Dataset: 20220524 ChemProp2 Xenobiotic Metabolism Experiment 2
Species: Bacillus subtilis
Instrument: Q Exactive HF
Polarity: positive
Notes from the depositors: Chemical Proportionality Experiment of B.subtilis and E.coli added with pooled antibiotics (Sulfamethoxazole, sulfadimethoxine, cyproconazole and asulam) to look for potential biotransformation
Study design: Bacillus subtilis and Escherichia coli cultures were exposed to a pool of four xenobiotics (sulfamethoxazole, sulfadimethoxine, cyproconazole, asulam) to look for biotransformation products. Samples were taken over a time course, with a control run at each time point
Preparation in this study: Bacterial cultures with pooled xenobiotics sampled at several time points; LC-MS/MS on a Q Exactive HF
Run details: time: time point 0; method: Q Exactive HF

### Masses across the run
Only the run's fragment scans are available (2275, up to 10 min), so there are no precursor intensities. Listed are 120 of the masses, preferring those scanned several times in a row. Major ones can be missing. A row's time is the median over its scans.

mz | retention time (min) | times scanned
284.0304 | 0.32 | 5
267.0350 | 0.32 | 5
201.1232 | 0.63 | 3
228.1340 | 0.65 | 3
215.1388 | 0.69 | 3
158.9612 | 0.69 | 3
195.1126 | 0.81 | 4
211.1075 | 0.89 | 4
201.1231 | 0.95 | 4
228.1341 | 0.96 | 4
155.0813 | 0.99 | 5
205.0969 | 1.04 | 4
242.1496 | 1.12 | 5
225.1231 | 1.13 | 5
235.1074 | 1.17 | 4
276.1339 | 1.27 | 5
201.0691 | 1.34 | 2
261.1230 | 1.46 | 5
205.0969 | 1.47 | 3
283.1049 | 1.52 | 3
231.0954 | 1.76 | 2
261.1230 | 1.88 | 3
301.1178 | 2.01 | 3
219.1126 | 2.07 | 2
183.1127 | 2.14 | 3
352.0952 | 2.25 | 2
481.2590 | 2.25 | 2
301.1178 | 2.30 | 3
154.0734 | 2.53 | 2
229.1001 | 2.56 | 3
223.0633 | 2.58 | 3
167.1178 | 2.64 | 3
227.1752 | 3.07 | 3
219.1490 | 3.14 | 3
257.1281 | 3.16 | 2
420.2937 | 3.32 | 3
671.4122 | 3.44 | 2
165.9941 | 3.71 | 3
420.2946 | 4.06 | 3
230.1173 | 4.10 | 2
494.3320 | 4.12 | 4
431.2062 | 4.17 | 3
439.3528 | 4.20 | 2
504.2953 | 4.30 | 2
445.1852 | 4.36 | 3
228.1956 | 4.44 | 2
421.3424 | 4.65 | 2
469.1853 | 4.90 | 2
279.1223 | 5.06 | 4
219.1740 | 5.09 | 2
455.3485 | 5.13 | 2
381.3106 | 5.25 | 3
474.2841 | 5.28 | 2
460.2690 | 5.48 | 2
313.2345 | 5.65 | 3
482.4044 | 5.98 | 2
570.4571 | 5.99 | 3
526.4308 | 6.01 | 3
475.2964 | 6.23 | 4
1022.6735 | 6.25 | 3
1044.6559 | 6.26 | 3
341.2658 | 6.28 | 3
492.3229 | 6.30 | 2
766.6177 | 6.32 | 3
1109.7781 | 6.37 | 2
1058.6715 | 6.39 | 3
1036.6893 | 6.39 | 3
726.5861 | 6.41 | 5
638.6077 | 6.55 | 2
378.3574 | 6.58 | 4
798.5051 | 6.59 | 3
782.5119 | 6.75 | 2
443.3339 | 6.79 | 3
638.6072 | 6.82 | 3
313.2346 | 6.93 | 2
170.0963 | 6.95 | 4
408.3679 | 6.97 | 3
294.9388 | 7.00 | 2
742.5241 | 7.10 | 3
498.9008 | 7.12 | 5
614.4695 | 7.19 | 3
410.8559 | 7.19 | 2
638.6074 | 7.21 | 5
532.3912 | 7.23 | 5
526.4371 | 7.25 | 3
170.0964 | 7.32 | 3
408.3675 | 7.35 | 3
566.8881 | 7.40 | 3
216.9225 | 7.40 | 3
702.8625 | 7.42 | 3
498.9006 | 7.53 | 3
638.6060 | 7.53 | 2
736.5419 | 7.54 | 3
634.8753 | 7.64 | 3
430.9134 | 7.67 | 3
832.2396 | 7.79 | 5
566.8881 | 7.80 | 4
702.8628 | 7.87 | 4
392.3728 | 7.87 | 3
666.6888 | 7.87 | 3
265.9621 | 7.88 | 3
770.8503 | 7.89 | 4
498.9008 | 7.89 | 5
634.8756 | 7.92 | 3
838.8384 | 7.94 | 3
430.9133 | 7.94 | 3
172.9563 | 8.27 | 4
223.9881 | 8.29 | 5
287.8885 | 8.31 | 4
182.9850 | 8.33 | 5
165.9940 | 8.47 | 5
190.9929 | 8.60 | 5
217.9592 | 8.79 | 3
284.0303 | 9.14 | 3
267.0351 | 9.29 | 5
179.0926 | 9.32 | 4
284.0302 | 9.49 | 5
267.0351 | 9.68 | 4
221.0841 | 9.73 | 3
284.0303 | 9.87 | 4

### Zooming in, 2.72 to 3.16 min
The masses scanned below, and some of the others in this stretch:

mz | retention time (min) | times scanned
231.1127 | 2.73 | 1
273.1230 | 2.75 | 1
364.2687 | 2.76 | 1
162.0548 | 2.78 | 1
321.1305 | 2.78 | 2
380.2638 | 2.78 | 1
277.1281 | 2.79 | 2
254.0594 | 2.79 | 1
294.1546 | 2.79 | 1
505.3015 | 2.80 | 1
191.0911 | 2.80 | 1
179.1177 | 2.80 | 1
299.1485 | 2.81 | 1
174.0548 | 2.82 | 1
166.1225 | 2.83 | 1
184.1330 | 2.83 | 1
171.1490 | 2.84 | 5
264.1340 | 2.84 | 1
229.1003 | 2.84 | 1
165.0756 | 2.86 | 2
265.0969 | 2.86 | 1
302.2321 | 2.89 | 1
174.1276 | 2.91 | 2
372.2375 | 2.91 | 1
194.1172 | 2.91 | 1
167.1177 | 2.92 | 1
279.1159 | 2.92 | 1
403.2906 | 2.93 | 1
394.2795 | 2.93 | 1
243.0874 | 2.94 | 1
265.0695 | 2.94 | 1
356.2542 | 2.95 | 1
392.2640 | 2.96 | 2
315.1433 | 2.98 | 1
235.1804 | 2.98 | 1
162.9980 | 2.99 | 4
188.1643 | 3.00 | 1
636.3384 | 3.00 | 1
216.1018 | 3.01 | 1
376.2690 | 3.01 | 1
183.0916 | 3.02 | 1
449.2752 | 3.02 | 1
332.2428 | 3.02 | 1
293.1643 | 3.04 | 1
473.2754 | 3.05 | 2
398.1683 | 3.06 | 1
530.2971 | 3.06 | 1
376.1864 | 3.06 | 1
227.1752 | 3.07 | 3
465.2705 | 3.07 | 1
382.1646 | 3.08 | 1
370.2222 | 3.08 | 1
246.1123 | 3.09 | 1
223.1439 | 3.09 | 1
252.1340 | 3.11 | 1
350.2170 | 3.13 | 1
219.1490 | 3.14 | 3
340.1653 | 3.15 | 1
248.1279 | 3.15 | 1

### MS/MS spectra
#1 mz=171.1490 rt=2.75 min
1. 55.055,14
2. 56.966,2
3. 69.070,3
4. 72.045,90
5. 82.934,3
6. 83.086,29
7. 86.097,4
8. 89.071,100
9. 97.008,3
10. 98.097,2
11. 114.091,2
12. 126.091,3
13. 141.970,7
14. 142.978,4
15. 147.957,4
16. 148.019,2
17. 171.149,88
Assigned product ions: 89.071 C3H9N2O+, 72.045 C3H6NO+. Likely formula C9H18N2O ([M+H]+, ion C9H19N2O+). Estimated probability 0.94.
Structure candidates for C9H18N2O [M+H]+, most likely first:
- 3-Cyclohexyl-1,1-dimethylurea, CN(C)C(=O)NC1CCCCC1, p=38%
- something else, p=62%

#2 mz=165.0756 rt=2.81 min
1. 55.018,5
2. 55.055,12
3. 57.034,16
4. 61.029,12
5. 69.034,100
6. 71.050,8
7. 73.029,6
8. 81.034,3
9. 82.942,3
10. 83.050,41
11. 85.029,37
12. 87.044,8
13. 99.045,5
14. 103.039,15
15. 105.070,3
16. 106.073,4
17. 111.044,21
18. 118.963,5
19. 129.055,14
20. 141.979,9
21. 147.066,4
Ion formula C6H13O5+; adduct and structure open. Estimated probability 1.00.

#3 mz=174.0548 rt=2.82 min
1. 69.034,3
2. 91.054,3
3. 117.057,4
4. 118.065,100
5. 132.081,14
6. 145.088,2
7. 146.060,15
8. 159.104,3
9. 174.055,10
Peaks explained: 146.060 C9H8NO+, 118.065 C8H8N+. Ion formula C10H8NO2+; adduct and structure open. Estimated probability 1.00.
Structure candidates, most likely first:
- 5-hydroxyindole-3-acetic acid, O=C(O)Cc1c[nH]c2ccc(O)cc12 as [M+H-H2O]+, p=9%
- 4-benzylidene-1,3-oxazol-5-one, O=C1OC=NC1=Cc1ccccc1 as [M+H]+, p=4%
- something else, p=87%

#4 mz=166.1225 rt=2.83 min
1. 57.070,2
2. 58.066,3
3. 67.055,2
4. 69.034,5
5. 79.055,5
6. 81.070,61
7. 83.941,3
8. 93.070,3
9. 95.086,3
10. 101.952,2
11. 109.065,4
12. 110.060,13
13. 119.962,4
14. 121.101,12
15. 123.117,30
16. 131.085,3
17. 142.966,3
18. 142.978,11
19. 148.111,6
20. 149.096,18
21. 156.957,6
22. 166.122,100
Fragments: 149.096 C10H13O+, 148.111 C10H14N+, 123.117 C9H15+, 121.101 C9H13+, 110.060 C6H8NO+, 81.070 C6H9+. Ion formula C10H16NO+; adduct and structure open. Estimated probability 0.99.

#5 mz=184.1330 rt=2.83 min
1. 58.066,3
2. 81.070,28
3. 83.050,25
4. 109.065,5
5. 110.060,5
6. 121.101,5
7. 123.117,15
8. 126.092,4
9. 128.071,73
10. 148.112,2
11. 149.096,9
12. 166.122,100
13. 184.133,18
Peaks explained: 166.122 C10H16NO+, 149.096 C10H13O+, 128.071 C6H10NO2+, 123.117 C9H15+, 83.050 C5H7O+, 81.070 C6H9+. Likely formula C10H17NO2 ([M+H]+, ion C10H18NO2+). Estimated probability 0.86.

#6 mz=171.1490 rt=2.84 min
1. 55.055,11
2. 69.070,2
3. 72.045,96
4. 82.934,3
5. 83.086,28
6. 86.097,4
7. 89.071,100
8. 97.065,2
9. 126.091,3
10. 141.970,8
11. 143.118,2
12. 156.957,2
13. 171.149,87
Assigned product ions: 89.071 C3H9N2O+, 83.086 C6H11+, 72.045 C3H6NO+, 55.055 C4H7+. Likely formula C9H18N2O ([M+H]+, ion C9H19N2O+). Estimated probability 0.94.
Structure candidates for C9H18N2O [M+H]+, most likely first:
- 3-Cyclohexyl-1,1-dimethylurea, CN(C)C(=O)NC1CCCCC1, p=38%
- something else, p=62%

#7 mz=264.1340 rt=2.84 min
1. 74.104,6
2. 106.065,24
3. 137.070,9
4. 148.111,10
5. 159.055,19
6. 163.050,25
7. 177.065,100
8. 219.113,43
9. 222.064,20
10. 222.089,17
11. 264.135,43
Fragment formulas: 219.113 C12H15N2O2+, 177.065 C9H9N2O2+, 163.050 C8H7N2O2+, 106.065 C7H8N+. Tentative composition C13H18N3O3+. Estimated probability 0.76.

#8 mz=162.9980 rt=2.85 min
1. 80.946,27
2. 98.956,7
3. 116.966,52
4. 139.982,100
Likely inorganic or metal-containing ion. Estimated probability 0.80.

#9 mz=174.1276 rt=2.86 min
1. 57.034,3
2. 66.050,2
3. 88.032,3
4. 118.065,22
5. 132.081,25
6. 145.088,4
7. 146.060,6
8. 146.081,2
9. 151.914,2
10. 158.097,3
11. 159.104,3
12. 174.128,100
Assigned product ions: 158.097 C11H12N+, 132.081 C9H10N+, 118.065 C8H8N+. Likely 2,2,4-Trimethyl-1,2-dihydroquinoline, CC1=CC(C)(C)Nc2ccccc21 (C12H15N, [M+H]+). Estimated probability 0.76.
Structure candidates for C12H15N [M+H]+, most likely first:
- 2,2,4-Trimethyl-1,2-dihydroquinoline, CC1=CC(C)(C)Nc2ccccc21, p=76%
- something else, p=24%

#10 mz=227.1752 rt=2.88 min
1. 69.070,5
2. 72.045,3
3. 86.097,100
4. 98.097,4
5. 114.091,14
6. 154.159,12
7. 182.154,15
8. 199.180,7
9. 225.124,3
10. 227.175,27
Ion formula C12H23N2O2+; adduct and structure open. Estimated probability 1.00.

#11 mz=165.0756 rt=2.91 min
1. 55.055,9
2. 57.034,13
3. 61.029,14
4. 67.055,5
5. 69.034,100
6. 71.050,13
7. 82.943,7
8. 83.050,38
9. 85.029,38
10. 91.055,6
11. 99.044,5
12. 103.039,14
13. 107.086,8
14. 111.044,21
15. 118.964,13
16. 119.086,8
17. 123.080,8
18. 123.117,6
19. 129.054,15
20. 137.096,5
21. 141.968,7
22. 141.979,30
Assigned product ions: 85.029 C4H5O2+, 83.050 C5H7O+, 69.034 C4H5O+. Likely formula C6H12O5 ([M+H]+, ion C6H13O5+). Estimated probability 0.90.
Structure candidates for C6H12O5 [M+H]+, most likely first:
- 2-deoxyglucose, O=CCC(O)C(O)C(O)CO, p=14%
- Arabino-2-deoxyhexose, OCC1OC(O)CC(O)C1O, p=6%
- 2-[(1R)-1,2-dihydroxyethyl]oxolane-3,4-diol, OCC(O)C1OCC(O)C1O, p=5%
- Rhamnose, CC(O)C(O)C(O)C(O)C=O, p=3%
- 1,5-anhydro-glucitol, OCC1OCC(O)C(O)C1O, p=3%
- something else, p=69%

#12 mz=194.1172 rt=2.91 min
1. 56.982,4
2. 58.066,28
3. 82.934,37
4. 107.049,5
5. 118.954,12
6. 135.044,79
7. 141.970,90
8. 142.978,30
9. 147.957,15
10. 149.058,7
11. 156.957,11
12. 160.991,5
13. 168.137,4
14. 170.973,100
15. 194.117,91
Ion formula C11H16NO2+; adduct and structure open. This scan alone may not settle the call. Some main peaks are unassigned, so the spectrum may be mixed.

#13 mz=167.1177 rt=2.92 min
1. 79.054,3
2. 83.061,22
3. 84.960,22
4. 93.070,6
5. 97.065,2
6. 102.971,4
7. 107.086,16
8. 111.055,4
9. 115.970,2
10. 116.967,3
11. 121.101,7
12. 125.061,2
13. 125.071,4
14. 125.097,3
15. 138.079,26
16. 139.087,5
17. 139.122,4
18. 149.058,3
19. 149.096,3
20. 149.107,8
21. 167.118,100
Peaks explained: 149.107 C9H13N2+, 107.086 C8H11+, 93.070 C7H9+, 83.061 C4H7N2+. Likely formula C9H14N2O ([M+H]+, ion C9H15N2O+). Estimated probability 0.91.
Structure candidates for C9H14N2O [M+H]+, most likely first:
- CCC(C)c1nccnc1OC, p=25%
- CCC(C)c1cnc(C)c(O)n1 (in silico), p=3%
- CCC(C)c1ncc(C)[nH]c1=O (in silico), p=3%
- something else, p=69%

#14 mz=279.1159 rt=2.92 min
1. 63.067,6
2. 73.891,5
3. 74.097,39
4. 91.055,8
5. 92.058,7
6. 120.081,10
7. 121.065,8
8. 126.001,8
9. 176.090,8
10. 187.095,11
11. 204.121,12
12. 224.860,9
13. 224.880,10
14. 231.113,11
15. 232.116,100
Ion formula C14H19N2O2S+; adduct and structure open. This scan alone may not settle the call.

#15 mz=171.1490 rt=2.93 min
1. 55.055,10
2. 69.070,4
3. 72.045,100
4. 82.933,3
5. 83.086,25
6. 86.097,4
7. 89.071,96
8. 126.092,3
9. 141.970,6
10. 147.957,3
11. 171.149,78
Peaks explained: 89.071 C3H9N2O+, 83.086 C6H11+, 72.045 C3H6NO+, 55.055 C4H7+. Likely formula C9H18N2O ([M+H]+, ion C9H19N2O+). Estimated probability 0.94.
Structure candidates for C9H18N2O [M+H]+, most likely first:
- 3-Cyclohexyl-1,1-dimethylurea, CN(C)C(=O)NC1CCCCC1, p=38%
- something else, p=62%

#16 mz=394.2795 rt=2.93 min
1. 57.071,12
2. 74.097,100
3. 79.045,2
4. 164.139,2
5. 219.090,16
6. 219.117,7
Peaks explained: 74.097 C4H12N+, 57.071 C4H9+. Tentative composition C19H40NO7+. Estimated probability 0.65.

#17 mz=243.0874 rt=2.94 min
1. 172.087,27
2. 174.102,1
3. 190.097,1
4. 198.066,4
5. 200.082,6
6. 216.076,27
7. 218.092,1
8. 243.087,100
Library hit: lumichrome; C12H10N4O2; [M+H]+; Cc1cc2nc3[nH]c(=O)[nH]c(=O)c3nc2cc1C. Isomers are not excluded.

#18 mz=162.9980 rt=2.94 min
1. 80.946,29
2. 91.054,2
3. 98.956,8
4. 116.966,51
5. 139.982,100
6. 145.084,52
Likely inorganic or metal-containing ion. Estimated probability 0.80.

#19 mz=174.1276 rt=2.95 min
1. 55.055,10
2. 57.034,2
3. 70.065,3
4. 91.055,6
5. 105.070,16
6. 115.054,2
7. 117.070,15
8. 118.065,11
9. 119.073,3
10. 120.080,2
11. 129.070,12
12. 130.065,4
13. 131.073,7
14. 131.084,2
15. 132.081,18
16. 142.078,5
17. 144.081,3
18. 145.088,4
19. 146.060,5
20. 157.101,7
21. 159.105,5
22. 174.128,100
Fragment formulas: 132.081 C9H10N+, 117.070 C9H9+, 105.070 C8H9+. Ion formula C12H16N+; adduct and structure open. Estimated probability 1.00.

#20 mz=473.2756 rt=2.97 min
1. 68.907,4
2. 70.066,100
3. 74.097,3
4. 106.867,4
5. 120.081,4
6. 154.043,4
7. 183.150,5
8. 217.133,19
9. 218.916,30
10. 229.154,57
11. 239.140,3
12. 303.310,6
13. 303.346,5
Fragment formulas: 229.154 C11H21N2O3+, 217.133 C13H17N2O+, 183.150 C10H19N2O+, 70.066 C4H8N+. Likely formula C25H36N4O5 ([M+H]+, ion C25H37N4O5+). Estimated probability 0.91.
Structure candidates for C25H36N4O5 [M+H]+, most likely first:
- CCC(C)C(NC(=O)C1CCCN1C(=O)C(Cc1ccccc1)NC(=O)C1CCCN1)C(=O)O (in silico), p=16%
- CC(C)CC(NC(=O)C1CCCN1C(=O)C(Cc1ccccc1)NC(=O)C1CCCN1)C(=O)O (in silico), p=5%
- something else, p=79%

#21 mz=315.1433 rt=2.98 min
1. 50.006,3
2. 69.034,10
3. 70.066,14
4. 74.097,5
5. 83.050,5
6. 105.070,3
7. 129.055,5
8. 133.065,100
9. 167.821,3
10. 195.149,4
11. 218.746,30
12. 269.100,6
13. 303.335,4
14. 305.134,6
Small ions: 74.097 C4H12N+, 70.066 C4H8N+.

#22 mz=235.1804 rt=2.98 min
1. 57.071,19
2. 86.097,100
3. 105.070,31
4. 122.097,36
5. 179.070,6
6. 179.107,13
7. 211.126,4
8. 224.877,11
Assigned product ions: 122.097 C8H12N+, 105.070 C8H9+, 86.097 C5H12N+, 57.071 C4H9+. Likely formula C14H22N2O ([M+H]+, ion C14H23N2O+). Estimated probability 0.99.

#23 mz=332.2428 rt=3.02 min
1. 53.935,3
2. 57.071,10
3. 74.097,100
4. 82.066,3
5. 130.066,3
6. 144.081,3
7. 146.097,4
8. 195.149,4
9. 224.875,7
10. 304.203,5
Fragment formulas: 74.097 C4H12N+, 57.071 C4H9+. Tentative composition C17H34NO5+. Estimated probability 0.67.

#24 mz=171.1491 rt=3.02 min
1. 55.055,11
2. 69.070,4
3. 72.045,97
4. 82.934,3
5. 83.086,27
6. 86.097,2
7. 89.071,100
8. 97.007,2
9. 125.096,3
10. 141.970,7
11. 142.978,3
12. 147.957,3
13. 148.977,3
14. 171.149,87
Fragments: 89.071 C3H9N2O+, 83.086 C6H11+, 72.045 C3H6NO+, 55.055 C4H7+. Likely formula C9H18N2O ([M+H]+, ion C9H19N2O+). Estimated probability 0.89.
Structure candidates for C9H18N2O [M+H]+, most likely first:
- 3-Cyclohexyl-1,1-dimethylurea, CN(C)C(=O)NC1CCCCC1, p=28%
- something else, p=72%

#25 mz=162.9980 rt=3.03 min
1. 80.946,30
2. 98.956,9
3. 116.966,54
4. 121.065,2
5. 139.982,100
Likely inorganic or metal-containing ion. Estimated probability 0.80.

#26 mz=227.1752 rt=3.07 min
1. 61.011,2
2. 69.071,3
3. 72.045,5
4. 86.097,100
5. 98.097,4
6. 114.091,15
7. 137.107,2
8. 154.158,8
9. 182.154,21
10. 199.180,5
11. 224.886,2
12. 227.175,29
Fragments: 182.154 C11H20NO+, 86.097 C5H12N+. Ion formula C12H23N2O2+; adduct and structure open. Estimated probability 1.00.

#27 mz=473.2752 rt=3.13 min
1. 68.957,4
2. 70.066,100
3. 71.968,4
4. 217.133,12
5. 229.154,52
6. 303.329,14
Fragments: 229.154 C11H21N2O3+, 70.066 C4H8N+. Likely formula C25H36N4O5 ([M+H]+, ion C25H37N4O5+). Estimated probability 0.92. Likely class: Polypeptides.
Structure candidates for C25H36N4O5 [M+H]+, most likely first:
- CCC(C)C(NC(=O)C1CCCN1C(=O)C(Cc1ccccc1)NC(=O)C1CCCN1)C(=O)O (in silico), p=16%
- CC(C)CC(NC(=O)C1CCCN1C(=O)C(Cc1ccccc1)NC(=O)C1CCCN1)C(=O)O (in silico), p=5%
- something else, p=79%

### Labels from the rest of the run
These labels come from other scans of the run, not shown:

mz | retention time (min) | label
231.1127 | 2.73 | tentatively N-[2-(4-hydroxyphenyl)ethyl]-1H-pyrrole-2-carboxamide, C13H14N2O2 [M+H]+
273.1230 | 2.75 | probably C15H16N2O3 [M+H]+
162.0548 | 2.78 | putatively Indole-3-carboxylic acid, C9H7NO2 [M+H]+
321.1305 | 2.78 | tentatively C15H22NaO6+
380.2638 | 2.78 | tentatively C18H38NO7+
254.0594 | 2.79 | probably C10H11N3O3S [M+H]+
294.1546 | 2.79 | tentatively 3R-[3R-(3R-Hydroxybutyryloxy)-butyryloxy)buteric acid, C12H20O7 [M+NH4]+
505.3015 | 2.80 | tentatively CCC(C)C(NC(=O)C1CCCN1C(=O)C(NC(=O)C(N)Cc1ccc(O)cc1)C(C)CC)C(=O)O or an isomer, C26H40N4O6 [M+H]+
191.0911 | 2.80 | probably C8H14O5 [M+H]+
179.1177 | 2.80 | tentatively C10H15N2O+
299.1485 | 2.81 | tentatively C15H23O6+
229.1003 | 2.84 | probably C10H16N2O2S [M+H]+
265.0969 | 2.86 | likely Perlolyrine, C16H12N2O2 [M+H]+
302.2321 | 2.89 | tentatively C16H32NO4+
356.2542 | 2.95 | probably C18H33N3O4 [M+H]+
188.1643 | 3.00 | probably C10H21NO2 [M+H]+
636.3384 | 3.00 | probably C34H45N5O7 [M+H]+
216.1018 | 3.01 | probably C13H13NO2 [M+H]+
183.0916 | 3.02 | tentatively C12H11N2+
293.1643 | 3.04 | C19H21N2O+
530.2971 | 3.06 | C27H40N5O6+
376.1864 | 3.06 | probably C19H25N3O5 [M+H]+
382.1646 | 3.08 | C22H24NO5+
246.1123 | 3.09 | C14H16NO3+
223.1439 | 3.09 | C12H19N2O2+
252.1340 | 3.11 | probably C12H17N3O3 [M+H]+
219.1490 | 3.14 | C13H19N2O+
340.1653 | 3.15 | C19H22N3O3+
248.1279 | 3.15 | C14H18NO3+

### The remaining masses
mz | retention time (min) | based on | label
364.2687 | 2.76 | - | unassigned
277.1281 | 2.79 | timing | probably [M+H]+ of the molecule that gives 294.1546 (C12H20O7)
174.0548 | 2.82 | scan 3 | C10H8NO2+
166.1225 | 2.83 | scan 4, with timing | probably [M+H-H2O]+ of the molecule that gives 184.1330 (C10H17NO2)
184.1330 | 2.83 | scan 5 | probably C10H17NO2 [M+H]+
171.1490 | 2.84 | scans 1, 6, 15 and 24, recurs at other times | probably C9H18N2O [M+H]+ (perhaps background, or a peak's tail)
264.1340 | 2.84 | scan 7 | tentatively C13H18N3O3+
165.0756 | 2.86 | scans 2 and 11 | probably C6H12O5 [M+H]+
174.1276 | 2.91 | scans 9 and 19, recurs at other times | likely 2,2,4-Trimethyl-1,2-dihydroquinoline, C12H15N [M+H]+, usually a lab contaminant (perhaps background, or a peak's tail)
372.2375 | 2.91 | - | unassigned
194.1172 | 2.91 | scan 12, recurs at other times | probably C11H16NO2+ (the spectrum may be mixed) (perhaps background, or a peak's tail)
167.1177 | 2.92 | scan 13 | probably C9H14N2O [M+H]+
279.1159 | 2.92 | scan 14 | probably C14H19N2O2S+
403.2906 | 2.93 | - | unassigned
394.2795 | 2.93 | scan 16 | tentatively C19H40NO7+
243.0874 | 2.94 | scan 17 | putatively lumichrome, C12H10N4O2 [M+H]+
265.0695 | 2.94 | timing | probably [M+Na]+ of the molecule that gives 243.0874 (putatively lumichrome)
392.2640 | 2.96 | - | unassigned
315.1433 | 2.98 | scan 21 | unassigned
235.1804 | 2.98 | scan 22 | probably C14H22N2O [M+H]+
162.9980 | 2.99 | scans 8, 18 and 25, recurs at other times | probably an inorganic or metal-containing ion (perhaps background, or a peak's tail)
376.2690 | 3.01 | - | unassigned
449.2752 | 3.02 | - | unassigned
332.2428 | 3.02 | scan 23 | tentatively C17H34NO5+
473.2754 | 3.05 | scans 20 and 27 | probably C25H36N4O5 [M+H]+
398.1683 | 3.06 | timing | probably [M+Na]+ of the molecule that gives 376.1864 (C19H25N3O5)
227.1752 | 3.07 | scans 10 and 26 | C12H23N2O2+
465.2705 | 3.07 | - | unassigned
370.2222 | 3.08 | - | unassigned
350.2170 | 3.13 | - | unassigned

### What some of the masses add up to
- At 2.79 min, 2 masses probably come from one molecule, tentatively 3R-[3R-(3R-Hydroxybutyryloxy)-butyryloxy)buteric acid (C12H20O7): 294.1546 [M+NH4]+ and 277.1281 [M+H]+.
- At 2.83 min, 2 masses probably come from one molecule, C10H17NO2: 184.1330 [M+H]+ and 166.1225 [M+H-H2O]+.
- At 2.94 min, 2 masses probably come from one molecule, putatively lumichrome (C12H10N4O2): 243.0874 [M+H]+ and 265.0695 [M+Na]+.
- At 3.06 min, 2 masses probably come from one molecule, C19H25N3O5: 376.1864 [M+H]+ and 398.1683 [M+Na]+.